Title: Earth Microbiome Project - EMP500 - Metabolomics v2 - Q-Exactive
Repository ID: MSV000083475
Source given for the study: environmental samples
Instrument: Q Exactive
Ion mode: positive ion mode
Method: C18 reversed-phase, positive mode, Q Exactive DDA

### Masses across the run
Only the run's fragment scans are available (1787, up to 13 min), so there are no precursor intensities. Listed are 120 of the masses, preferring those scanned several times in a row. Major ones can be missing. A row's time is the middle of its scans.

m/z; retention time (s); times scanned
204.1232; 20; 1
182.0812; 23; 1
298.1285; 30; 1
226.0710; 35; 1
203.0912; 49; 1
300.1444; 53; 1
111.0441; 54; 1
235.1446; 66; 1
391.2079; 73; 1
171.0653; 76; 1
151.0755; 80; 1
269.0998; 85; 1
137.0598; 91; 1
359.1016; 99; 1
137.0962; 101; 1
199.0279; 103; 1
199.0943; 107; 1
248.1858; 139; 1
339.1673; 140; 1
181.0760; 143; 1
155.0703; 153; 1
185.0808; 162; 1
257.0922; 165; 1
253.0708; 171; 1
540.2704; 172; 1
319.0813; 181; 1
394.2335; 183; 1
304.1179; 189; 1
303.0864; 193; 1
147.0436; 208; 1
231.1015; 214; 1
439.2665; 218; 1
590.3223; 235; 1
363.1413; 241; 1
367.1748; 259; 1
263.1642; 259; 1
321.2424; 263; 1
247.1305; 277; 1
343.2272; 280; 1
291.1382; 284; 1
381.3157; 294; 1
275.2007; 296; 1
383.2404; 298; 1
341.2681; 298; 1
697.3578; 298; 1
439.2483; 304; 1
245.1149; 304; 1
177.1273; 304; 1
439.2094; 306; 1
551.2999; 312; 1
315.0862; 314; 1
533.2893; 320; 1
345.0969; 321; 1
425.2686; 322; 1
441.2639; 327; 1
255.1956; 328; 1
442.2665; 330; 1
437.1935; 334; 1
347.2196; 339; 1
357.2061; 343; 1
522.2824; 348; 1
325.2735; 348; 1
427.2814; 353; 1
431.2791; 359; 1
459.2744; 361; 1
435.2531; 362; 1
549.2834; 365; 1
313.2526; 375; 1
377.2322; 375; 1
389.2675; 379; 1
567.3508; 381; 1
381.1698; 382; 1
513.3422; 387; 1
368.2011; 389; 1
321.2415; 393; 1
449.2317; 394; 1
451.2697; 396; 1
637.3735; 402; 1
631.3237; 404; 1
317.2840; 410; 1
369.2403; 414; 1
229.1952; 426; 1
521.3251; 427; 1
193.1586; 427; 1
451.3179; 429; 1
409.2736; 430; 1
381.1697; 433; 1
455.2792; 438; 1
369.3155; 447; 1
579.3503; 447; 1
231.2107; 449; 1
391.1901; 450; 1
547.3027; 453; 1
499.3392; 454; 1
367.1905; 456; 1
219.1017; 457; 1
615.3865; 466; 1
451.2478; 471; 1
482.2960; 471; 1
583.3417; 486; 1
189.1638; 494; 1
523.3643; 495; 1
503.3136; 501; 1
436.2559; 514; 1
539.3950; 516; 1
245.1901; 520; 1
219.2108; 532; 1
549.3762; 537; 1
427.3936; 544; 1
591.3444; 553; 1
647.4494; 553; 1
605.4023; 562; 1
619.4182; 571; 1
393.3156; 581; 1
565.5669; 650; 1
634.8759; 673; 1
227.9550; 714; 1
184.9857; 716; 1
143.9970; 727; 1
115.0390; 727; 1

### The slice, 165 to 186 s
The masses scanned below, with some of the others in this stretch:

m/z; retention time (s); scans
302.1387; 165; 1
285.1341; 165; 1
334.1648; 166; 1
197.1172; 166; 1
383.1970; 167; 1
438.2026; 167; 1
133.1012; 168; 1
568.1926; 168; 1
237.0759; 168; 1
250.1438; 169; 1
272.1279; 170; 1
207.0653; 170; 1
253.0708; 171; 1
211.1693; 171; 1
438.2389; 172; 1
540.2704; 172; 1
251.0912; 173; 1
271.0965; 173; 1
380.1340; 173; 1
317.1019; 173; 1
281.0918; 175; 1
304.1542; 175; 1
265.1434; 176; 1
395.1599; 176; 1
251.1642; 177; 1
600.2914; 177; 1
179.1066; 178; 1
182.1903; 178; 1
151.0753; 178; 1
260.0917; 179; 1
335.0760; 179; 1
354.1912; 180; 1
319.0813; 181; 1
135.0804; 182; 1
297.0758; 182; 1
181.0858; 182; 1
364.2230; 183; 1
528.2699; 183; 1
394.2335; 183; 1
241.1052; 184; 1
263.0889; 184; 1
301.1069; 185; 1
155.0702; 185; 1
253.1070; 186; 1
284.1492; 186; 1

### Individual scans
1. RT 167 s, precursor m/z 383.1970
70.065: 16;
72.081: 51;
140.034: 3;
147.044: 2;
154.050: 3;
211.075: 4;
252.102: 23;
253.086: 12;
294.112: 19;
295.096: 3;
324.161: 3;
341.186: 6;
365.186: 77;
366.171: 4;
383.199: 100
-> C22H27N2O4+; most likely C22H26N2O4 as [M+H]+. No structure assigned. Estimated probability 0.71.
Possible structures for C22H26N2O4 [M+H]+ (probability):
  O=C1CCc2ccc(cc2)Oc2cc(ccc2O)CCC(=O)NCCCCN1 (in silico) (0.18)
  O=C1CCc2ccc(O)c(c2)-c2cc(ccc2O)CCC(=O)NCCCCN1 (in silico) (0.03)
  other (0.79)
Fragment ions:
  383.199 C22H27N2O4+ (precursor)
  365.186 C22H25N2O3+ (H2O lost)
  341.186 C20H25N2O3+ (C2H2O lost)
  295.096 C18H15O4+ (C4H12N2 lost)
  294.112 C18H16NO3+ (C4H11NO lost)
  253.086 C16H13O3+
  252.102 C16H14NO2+
  211.075 C14H11O2+
  154.050 C7H8NO3+
  140.034 C6H6NO3+
  72.081 C4H10N+
  70.065 C4H8N+

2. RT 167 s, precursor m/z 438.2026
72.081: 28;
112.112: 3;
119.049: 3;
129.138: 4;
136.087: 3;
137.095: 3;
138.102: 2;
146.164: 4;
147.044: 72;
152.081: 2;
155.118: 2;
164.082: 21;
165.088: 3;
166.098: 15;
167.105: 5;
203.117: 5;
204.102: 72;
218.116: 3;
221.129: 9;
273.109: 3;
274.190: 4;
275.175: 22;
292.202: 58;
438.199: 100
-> Fragments with one fitting formula: 166.098 C8H12N3O+, 72.081 C4H10N+. No formula scored well. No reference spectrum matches.

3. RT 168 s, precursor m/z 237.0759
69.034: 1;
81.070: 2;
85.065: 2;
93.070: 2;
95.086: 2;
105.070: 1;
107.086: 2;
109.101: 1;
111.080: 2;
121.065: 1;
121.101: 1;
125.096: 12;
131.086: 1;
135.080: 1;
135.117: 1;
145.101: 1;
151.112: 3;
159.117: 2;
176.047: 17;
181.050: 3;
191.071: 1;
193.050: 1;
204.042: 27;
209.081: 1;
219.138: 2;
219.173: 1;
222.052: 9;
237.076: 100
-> C12H13O5+; most likely C12H12O5 as [M+H]+. No structure assigned. Estimated probability 0.98.
Fragment ions:
  237.076 C12H13O5+ (precursor)
  222.052 C11H10O5+•
  209.081 C11H13O4+ (CO lost)
  204.042 C11H8O4+•
  193.050 C10H9O4+ (C2H4O lost)
  191.071 C11H11O3+ (CH2O2 lost)
  181.050 C9H9O4+ (C3H4O lost)
  176.047 C10H8O3+•
  135.080 C9H11O+
  131.086 C10H11+
  121.065 C8H9O+
  107.086 C8H11+
  105.070 C8H9+
  93.070 C7H9+
  85.065 C5H9O+
  81.070 C6H9+
  69.034 C4H5O+

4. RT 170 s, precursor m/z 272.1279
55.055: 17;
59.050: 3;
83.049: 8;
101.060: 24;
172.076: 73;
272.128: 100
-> The ion is C16H18NO3+. Estimated probability 1.00.
Fragment ions:
  272.128 C16H18NO3+ (precursor)
  172.076 C11H10NO+
  101.060 C5H9O2+
  83.049 C5H7O+
  59.050 C3H7O+
  55.055 C4H7+

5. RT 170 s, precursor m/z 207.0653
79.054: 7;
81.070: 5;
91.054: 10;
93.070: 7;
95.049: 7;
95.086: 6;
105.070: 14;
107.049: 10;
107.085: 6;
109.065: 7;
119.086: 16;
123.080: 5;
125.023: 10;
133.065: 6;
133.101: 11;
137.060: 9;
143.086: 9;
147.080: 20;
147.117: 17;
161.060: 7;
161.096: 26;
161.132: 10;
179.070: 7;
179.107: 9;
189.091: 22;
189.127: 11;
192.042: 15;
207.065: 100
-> C11H11O4+; most likely C11H10O4 as [M+H]+. No structure assigned. Estimated probability 0.76.
Fragment ions:
  207.065 C11H11O4+ (precursor)
  192.042 C10H8O4+•
  179.070 C10H11O3+ (CO lost)
  161.060 C10H9O2+ (CH2O2 lost)
  137.060 C8H9O2+ (C3H2O2 lost)
  133.065 C9H9O+ (C2H2O3 lost)
  125.023 C6H5O3+ (C5H6O lost)
  123.080 C8H11O+ (C3O3 lost)
  119.086 C9H11+ (C2O4 lost)
  109.065 C7H9O+ (C4H2O3 lost)
  107.085 C8H11+ (C3O4 lost)
  107.049 C7H7O+
  105.070 C8H9+
  95.049 C6H7O+
  93.070 C7H9+
  91.054 C7H7+
  79.054 C6H7+

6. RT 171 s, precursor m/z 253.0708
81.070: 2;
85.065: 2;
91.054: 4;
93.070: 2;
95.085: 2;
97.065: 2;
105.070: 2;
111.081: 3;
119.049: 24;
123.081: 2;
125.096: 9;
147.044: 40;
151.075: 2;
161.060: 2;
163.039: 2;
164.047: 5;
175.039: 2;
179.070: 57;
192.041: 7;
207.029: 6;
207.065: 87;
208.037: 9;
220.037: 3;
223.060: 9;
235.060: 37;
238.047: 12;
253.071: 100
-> C12H13O6+; most likely C12H12O6 as [M+H]+. No structure assigned. Estimated probability 0.94.
Fragment ions:
  253.071 C12H13O6+ (precursor)
  238.047 C11H10O6+•
  235.060 C12H11O5+ (H2O lost)
  223.060 C11H11O5+ (CH2O lost)
  208.037 C10H8O5+•
  207.065 C11H11O4+ (CH2O2 lost)
  207.029 C10H7O5+ (C2H6O lost)
  179.070 C10H11O3+ (C2H2O3 lost)
  147.044 C9H7O2+
  119.049 C8H7O+
  91.054 C7H7+

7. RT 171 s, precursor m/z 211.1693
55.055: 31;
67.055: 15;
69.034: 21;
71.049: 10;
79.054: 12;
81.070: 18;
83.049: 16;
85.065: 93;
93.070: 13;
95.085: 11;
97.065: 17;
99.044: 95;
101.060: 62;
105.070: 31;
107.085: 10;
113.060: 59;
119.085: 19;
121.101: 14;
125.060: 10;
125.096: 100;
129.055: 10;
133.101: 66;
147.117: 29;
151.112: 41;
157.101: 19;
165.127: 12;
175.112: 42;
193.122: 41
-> C13H23O2+; most likely C13H22O2 as [M+H]+. No structure assigned. Estimated probability 0.85.
Fragment ions:
  165.127 C11H17O+ (C2H6O lost)
  151.112 C10H15O+ (C3H8O lost)
  147.117 C11H15+
  125.096 C8H13O+ (C5H10O lost)
  125.060 C7H9O2+ (C6H14 lost)
  113.060 C6H9O2+ (C7H14 lost)
  107.085 C8H11+
  105.070 C8H9+
  101.060 C5H9O2+
  99.044 C5H7O2+
  97.065 C6H9O+
  95.085 C7H11+
  93.070 C7H9+
  85.065 C5H9O+
  83.049 C5H7O+
  81.070 C6H9+
  79.054 C6H7+
  71.049 C4H7O+
  69.034 C4H5O+
  67.055 C5H7+
  55.055 C4H7+

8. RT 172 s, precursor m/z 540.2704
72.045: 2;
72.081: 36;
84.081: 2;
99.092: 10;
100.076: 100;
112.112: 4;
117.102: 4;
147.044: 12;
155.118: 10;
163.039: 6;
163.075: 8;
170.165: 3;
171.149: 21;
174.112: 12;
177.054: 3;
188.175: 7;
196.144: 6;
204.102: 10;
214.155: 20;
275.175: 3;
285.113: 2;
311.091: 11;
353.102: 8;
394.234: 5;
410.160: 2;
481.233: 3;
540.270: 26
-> C29H38N3O7+; most likely C29H37N3O7 as [M+H]+. No structure assigned. Estimated probability 0.79.
Fragment ions:
  540.270 C29H38N3O7+ (precursor)
  394.234 C20H32N3O5+
  353.102 C20H17O6+
  311.091 C18H15O5+
  214.155 C10H20N3O2+
  204.102 C12H14NO2+
  196.144 C10H18N3O+
  188.175 C9H22N3O+
  174.112 C8H16NO3+
  171.149 C9H19N2O+
  163.075 C10H11O2+
  163.039 C9H7O3+
  155.118 C8H15N2O+
  147.044 C9H7O2+
  112.112 C7H14N+
  100.076 C5H10NO+
  99.092 C5H11N2+
  72.081 C4H10N+

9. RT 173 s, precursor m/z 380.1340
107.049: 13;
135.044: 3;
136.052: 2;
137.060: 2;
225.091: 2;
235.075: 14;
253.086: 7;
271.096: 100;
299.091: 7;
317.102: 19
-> C18H22NO8+; most likely C18H18O8 as [M+NH4]+. No structure assigned. Estimated probability 0.97.
Fragment ions:
  317.102 C17H17O6+ (CH5NO2 lost)
  299.091 C17H15O5+
  271.096 C16H15O4+
  253.086 C16H13O3+
  235.075 C16H11O2+
  107.049 C7H7O+

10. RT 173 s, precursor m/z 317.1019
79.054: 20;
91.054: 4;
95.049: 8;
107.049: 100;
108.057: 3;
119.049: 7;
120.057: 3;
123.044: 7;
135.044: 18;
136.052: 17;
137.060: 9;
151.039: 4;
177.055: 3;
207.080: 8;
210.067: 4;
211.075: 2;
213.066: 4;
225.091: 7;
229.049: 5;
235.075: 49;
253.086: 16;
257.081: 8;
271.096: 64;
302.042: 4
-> The ion is C17H17O6+. Estimated probability 1.00.
Fragment ions:
  271.096 C16H15O4+ (CH2O2 lost)
  257.081 C15H13O4+ (C2H4O2 lost)
  253.086 C16H13O3+ (CH2O2 + H2O lost)
  235.075 C16H11O2+
  229.049 C13H9O4+ (C4H8O2 lost)
  225.091 C15H13O2+ (C2H4O4 lost)
  207.080 C15H11O+
  151.039 C8H7O3+
  137.060 C8H9O2+
  136.052 C8H8O2+•
  135.044 C8H7O2+
  123.044 C7H7O2+
  119.049 C8H7O+
  107.049 C7H7O+
  95.049 C6H7O+
  79.054 C6H7+

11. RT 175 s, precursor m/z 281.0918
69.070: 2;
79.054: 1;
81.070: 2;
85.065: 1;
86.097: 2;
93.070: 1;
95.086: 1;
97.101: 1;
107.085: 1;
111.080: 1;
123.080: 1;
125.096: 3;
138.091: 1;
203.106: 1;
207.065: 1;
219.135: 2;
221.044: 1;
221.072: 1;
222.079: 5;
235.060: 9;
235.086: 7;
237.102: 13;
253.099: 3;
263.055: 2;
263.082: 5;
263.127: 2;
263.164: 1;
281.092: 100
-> C16H13N2O3+; most likely C16H12N2O3 as [M+H]+. No structure assigned. Estimated probability 0.83.
Fragment ions:
  281.092 C16H13N2O3+ (precursor)
  263.082 C16H11N2O2+ (H2O lost)
  237.102 C15H13N2O+ (CO2 lost)
  235.086 C15H11N2O+ (CH2O2 lost)
  222.079 C14H10N2O+•
  221.072 C14H9N2O+ (C2H4O2 lost)
  79.054 C6H7+

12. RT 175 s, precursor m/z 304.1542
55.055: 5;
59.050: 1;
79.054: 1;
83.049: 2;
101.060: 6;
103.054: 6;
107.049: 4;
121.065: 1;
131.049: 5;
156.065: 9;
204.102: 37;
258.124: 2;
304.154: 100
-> The ion is C17H22NO4+. Estimated probability 0.97.
Fragment ions:
  304.154 C17H22NO4+ (precursor)
  204.102 C12H14NO2+
  156.065 C7H10NO3+
  131.049 C9H7O+
  107.049 C7H7O+
  103.054 C8H7+
  101.060 C5H9O2+
  83.049 C5H7O+
  55.055 C4H7+

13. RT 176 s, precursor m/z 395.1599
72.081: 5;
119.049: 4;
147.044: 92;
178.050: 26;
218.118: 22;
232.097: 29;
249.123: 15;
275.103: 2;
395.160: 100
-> C22H23N2O5+; most likely C22H22N2O5 as [M+H]+. No structure assigned. Estimated probability 0.83.
Fragment ions:
  395.160 C22H23N2O5+ (precursor)
  249.123 C13H17N2O3+
  232.097 C13H14NO3+
  218.118 C13H16NO2+
  178.050 C9H8NO3+
  147.044 C9H7O2+
  119.049 C8H7O+
  72.081 C4H10N+

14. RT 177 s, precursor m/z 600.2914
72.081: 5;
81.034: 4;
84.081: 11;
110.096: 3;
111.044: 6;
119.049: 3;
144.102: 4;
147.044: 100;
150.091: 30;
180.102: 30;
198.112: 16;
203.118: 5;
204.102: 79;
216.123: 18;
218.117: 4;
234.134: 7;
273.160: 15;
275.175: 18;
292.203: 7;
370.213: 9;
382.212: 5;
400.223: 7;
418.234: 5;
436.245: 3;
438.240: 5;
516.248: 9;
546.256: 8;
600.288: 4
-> C31H42N3O9+; most likely C31H41N3O9 as [M+H]+. No structure assigned. Estimated probability 0.96.
Possible structures for C31H41N3O9 [M+H]+ (probability):
  O=C(C=Cc1ccc(O)cc1)NCCCN(CCCCNCC(=O)C(O)C(O)C(O)CO)C(=O)C=Cc1ccc(O)cc1 (in silico) (0.14)
  other (0.86)
Fragment ions:
  600.288 C31H42N3O9+ (precursor)
  516.248 C30H34N3O5+
  418.234 C22H32N3O5+
  400.223 C22H30N3O4+
  382.212 C22H28N3O3+
  370.213 C21H28N3O3+
  275.175 C16H23N2O2+
  273.160 C16H21N2O2+
  234.134 C10H20NO5+
  218.117 C13H16NO2+
  216.123 C10H18NO4+
  204.102 C12H14NO2+
  203.118 C12H15N2O+
  198.112 C10H16NO3+
  180.102 C10H14NO2+
  150.091 C9H12NO+
  147.044 C9H7O2+
  111.044 C6H7O2+
  84.081 C5H10N+
  72.081 C4H10N+

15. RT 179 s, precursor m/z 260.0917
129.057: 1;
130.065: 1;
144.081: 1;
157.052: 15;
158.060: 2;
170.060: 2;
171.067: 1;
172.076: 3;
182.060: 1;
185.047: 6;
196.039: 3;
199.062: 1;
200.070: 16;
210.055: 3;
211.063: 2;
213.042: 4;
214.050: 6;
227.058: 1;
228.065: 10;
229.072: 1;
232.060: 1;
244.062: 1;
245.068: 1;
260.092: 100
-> C14H14NO4+; most likely C14H13NO4 as [M+H]+. No structure assigned. Estimated probability 0.87.
Fragment ions:
  260.092 C14H14NO4+ (precursor)
  232.060 C12H10NO4+ (C2H4 lost)
  228.065 C13H10NO3+ (CH4O lost)
  214.050 C12H8NO3+ (C2H6O lost)
  213.042 C12H7NO3+•
  211.063 C13H9NO2+•
  210.055 C13H8NO2+
  200.070 C12H10NO2+ (C2H4O2 lost)
  185.047 C11H7NO2+•
  182.060 C12H8NO+ (C2H6O3 lost)
  172.076 C11H10NO+ (C3H4O3 lost)
  170.060 C11H8NO+ (C3H6O3 lost)
  158.060 C10H8NO+
  157.052 C10H7NO+•
  144.081 C10H10N+
  130.065 C9H8N+

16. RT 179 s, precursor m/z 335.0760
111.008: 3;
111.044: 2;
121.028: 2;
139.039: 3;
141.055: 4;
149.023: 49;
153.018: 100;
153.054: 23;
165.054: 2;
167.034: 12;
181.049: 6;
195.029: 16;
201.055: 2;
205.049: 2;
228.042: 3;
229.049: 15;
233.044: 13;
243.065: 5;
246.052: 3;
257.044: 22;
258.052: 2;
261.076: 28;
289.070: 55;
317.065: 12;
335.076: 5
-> Tentatively Hovenitin II, COc1cc(C2Oc3cc(O)cc(O)c3C(=O)C2O)cc(O)c1O or a related isomer (C16H14O8, [M+H]+). Estimated probability 0.51.
Possible structures for C16H14O8 [M+H]+ (probability):
  Hovenitin II, COc1cc(C2Oc3cc(O)cc(O)c3C(=O)C2O)cc(O)c1O (0.05)
  COc1c(O)cc(C2Oc3cc(O)cc(O)c3C(=O)C2O)cc1O (0.05)
  COc1c(O)cc(CC2(O)Oc3cc(O)cc(O)c3C2=O)cc1O (0.04)
  other (0.86)
Fragment ions:
  335.076 C16H15O8+ (precursor)
  317.065 C16H13O7+ (H2O lost)
  289.070 C15H13O6+ (CH2O2 lost)
  261.076 C14H13O5+ (C2H2O3 lost)
  257.044 C14H9O5+ (C2H6O3 lost)
  243.065 C14H11O4+ (C2H4O4 lost)
  233.044 C12H9O5+
  229.049 C13H9O4+
  195.029 C9H7O5+
  181.049 C9H9O4+
  167.034 C8H7O4+
  153.054 C8H9O3+
  153.018 C7H5O4+
  149.023 C8H5O3+
  141.055 C7H9O3+

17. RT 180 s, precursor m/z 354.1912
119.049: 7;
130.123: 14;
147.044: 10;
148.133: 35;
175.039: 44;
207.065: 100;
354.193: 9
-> The ion is C18H28NO6+. Estimated probability 0.99.
Fragment ions:
  354.193 C18H28NO6+ (precursor)
  207.065 C11H11O4+
  175.039 C10H7O3+
  148.133 C7H18NO2+
  147.044 C9H7O2+
  130.123 C7H16NO+
  119.049 C8H7O+

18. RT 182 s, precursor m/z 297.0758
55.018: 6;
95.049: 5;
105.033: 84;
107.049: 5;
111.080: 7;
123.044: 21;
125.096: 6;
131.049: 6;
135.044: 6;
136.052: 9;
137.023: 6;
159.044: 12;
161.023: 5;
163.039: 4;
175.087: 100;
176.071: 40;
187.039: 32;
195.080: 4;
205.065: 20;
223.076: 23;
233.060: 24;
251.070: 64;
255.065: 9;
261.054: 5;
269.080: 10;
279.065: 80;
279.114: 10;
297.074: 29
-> C17H13O5+; most likely C17H12O5 as [M+H]+. No structure assigned. Estimated probability 0.72.
Possible structures (probability):
  O=C(C=Cc1ccc(O)c(O)c1)c1ccc2occc2c1O as [M+H]+ (0.10)
  O=c1oc(C=Cc2ccc(O)c(O)c2)cc2cccc(O)c12 as [M+H]+ (in silico) (0.08)
  salvianolic acid F, O=C(O)C=Cc1ccc(O)c(O)c1C=Cc1ccc(O)c(O)c1 as [M+H-H2O]+ (0.05)
  other (0.77)
Fragment ions:
  297.074 C17H13O5+ (precursor)
  279.065 C17H11O4+ (H2O lost)
  269.080 C16H13O4+ (CO lost)
  261.054 C17H9O3+ (2 H2O lost)
  255.065 C15H11O4+ (C2H2O lost)
  251.070 C16H11O3+ (CH2O2 lost)
  233.060 C16H9O2+ (CH2O2 + H2O lost)
  223.076 C15H11O2+ (C2H2O3 lost)
  205.065 C15H9O+ (C2H4O4 lost)
  195.080 C14H11O+
  187.039 C11H7O3+
  163.039 C9H7O3+
  161.023 C9H5O3+
  159.044 C10H7O2+
  137.023 C7H5O3+
  135.044 C8H7O2+
  131.049 C9H7O+
  123.044 C7H7O2+
  107.049 C7H7O+
  105.033 C7H5O+
  95.049 C6H7O+
  55.018 C3H3O+

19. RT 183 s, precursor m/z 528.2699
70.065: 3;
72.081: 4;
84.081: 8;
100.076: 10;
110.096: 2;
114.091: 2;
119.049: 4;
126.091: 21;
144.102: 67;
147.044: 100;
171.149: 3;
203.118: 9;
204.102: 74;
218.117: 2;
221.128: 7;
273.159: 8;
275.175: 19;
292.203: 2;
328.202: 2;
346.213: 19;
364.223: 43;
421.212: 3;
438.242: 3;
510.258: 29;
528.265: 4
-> Tentative composition C28H38N3O7+. Estimated probability 0.81.
Fragment ions:
  528.265 C28H38N3O7+ (precursor)
  510.258 C28H36N3O6+ (H2O lost)
  364.223 C19H30N3O4+
  346.213 C19H28N3O3+
  275.175 C16H23N2O2+
  273.159 C16H21N2O2+
  221.128 C12H17N2O2+
  204.102 C12H14NO2+
  203.118 C12H15N2O+
  147.044 C9H7O2+
  144.102 C7H14NO2+
  126.091 C7H12NO+
  119.049 C8H7O+
  100.076 C5H10NO+
  84.081 C5H10N+

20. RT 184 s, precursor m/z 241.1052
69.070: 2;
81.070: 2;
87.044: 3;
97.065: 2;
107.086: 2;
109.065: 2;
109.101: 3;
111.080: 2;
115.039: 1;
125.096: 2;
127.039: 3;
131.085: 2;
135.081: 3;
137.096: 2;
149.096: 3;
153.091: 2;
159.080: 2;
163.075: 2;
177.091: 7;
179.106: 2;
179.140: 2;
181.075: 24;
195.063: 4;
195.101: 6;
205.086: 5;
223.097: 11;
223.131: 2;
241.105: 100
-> Losses from the precursor: C2H6O to 195.063. Fragments with one fitting formula: 149.096 C10H13O+, 137.096 C9H13O+, 131.085 C10H11+, 127.039 C6H7O3+, 125.096 C8H13O+, 115.039 C5H7O3+, 111.080 C7H11O+, 109.101 C8H13+, 109.065 C7H9O+, 97.065 C6H9O+, 87.044 C4H7O2+, 81.070 C6H9+, 69.070 C5H9+. No formula scored well. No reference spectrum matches.

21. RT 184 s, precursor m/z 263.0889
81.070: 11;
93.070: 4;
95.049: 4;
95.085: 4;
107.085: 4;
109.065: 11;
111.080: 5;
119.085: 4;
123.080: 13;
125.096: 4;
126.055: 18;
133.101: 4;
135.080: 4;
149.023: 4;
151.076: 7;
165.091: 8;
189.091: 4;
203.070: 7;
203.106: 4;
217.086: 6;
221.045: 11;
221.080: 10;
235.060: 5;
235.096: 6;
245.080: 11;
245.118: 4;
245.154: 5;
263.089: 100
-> Tentative composition C12H16NaO5+. Estimated probability 0.59.
Fragment ions:
  263.089 C12H16NaO5+ (precursor)
  221.080 C12H13O4+
  203.070 C12H11O3+
  189.091 C12H13O2+
  165.091 C10H13O2+ (C2H3NaO3 lost)
  151.076 C9H11O2+
  149.023 C8H5O3+
  135.080 C9H11O+
  125.096 C8H13O+
  123.080 C8H11O+
  119.085 C9H11+
  111.080 C7H11O+
  109.065 C7H9O+
  107.085 C8H11+
  95.085 C7H11+
  95.049 C6H7O+
  93.070 C7H9+
  81.070 C6H9+

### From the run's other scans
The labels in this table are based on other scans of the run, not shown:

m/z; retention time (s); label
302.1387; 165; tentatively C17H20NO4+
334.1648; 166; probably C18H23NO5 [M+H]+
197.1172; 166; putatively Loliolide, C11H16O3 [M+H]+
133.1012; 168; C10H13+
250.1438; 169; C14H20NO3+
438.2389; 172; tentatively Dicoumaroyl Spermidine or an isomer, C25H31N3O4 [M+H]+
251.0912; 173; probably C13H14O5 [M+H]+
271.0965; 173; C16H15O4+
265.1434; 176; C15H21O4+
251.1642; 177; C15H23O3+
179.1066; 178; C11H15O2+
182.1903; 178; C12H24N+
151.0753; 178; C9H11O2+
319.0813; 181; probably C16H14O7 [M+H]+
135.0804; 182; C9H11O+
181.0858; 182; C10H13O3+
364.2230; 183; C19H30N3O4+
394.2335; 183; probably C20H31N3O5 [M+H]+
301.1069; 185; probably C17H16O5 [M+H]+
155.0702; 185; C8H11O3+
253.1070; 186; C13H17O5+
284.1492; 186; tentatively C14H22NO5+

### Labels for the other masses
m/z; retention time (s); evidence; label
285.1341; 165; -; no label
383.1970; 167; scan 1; probably C22H26N2O4 [M+H]+
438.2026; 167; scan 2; no label
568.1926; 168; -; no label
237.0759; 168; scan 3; probably C12H12O5 [M+H]+
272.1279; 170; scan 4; C16H18NO3+
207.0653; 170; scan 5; probably C11H10O4 [M+H]+
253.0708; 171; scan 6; probably C12H12O6 [M+H]+
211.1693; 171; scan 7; probably C13H22O2 [M+H]+
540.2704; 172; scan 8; probably C29H37N3O7 [M+H]+
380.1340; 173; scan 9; probably C18H18O8 [M+NH4]+
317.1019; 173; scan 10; C17H17O6+
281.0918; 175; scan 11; probably C16H12N2O3 [M+H]+
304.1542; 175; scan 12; C17H22NO4+
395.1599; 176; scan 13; probably C22H22N2O5 [M+H]+
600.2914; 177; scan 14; probably C31H41N3O9 [M+H]+
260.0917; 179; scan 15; probably C14H13NO4 [M+H]+
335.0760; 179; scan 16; tentatively Hovenitin II or an isomer, C16H14O8 [M+H]+
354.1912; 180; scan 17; C18H28NO6+
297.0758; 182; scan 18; probably C17H12O5 [M+H]+
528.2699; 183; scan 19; tentatively C28H38N3O7+
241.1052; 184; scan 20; no label
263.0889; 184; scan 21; tentatively C12H16NaO5+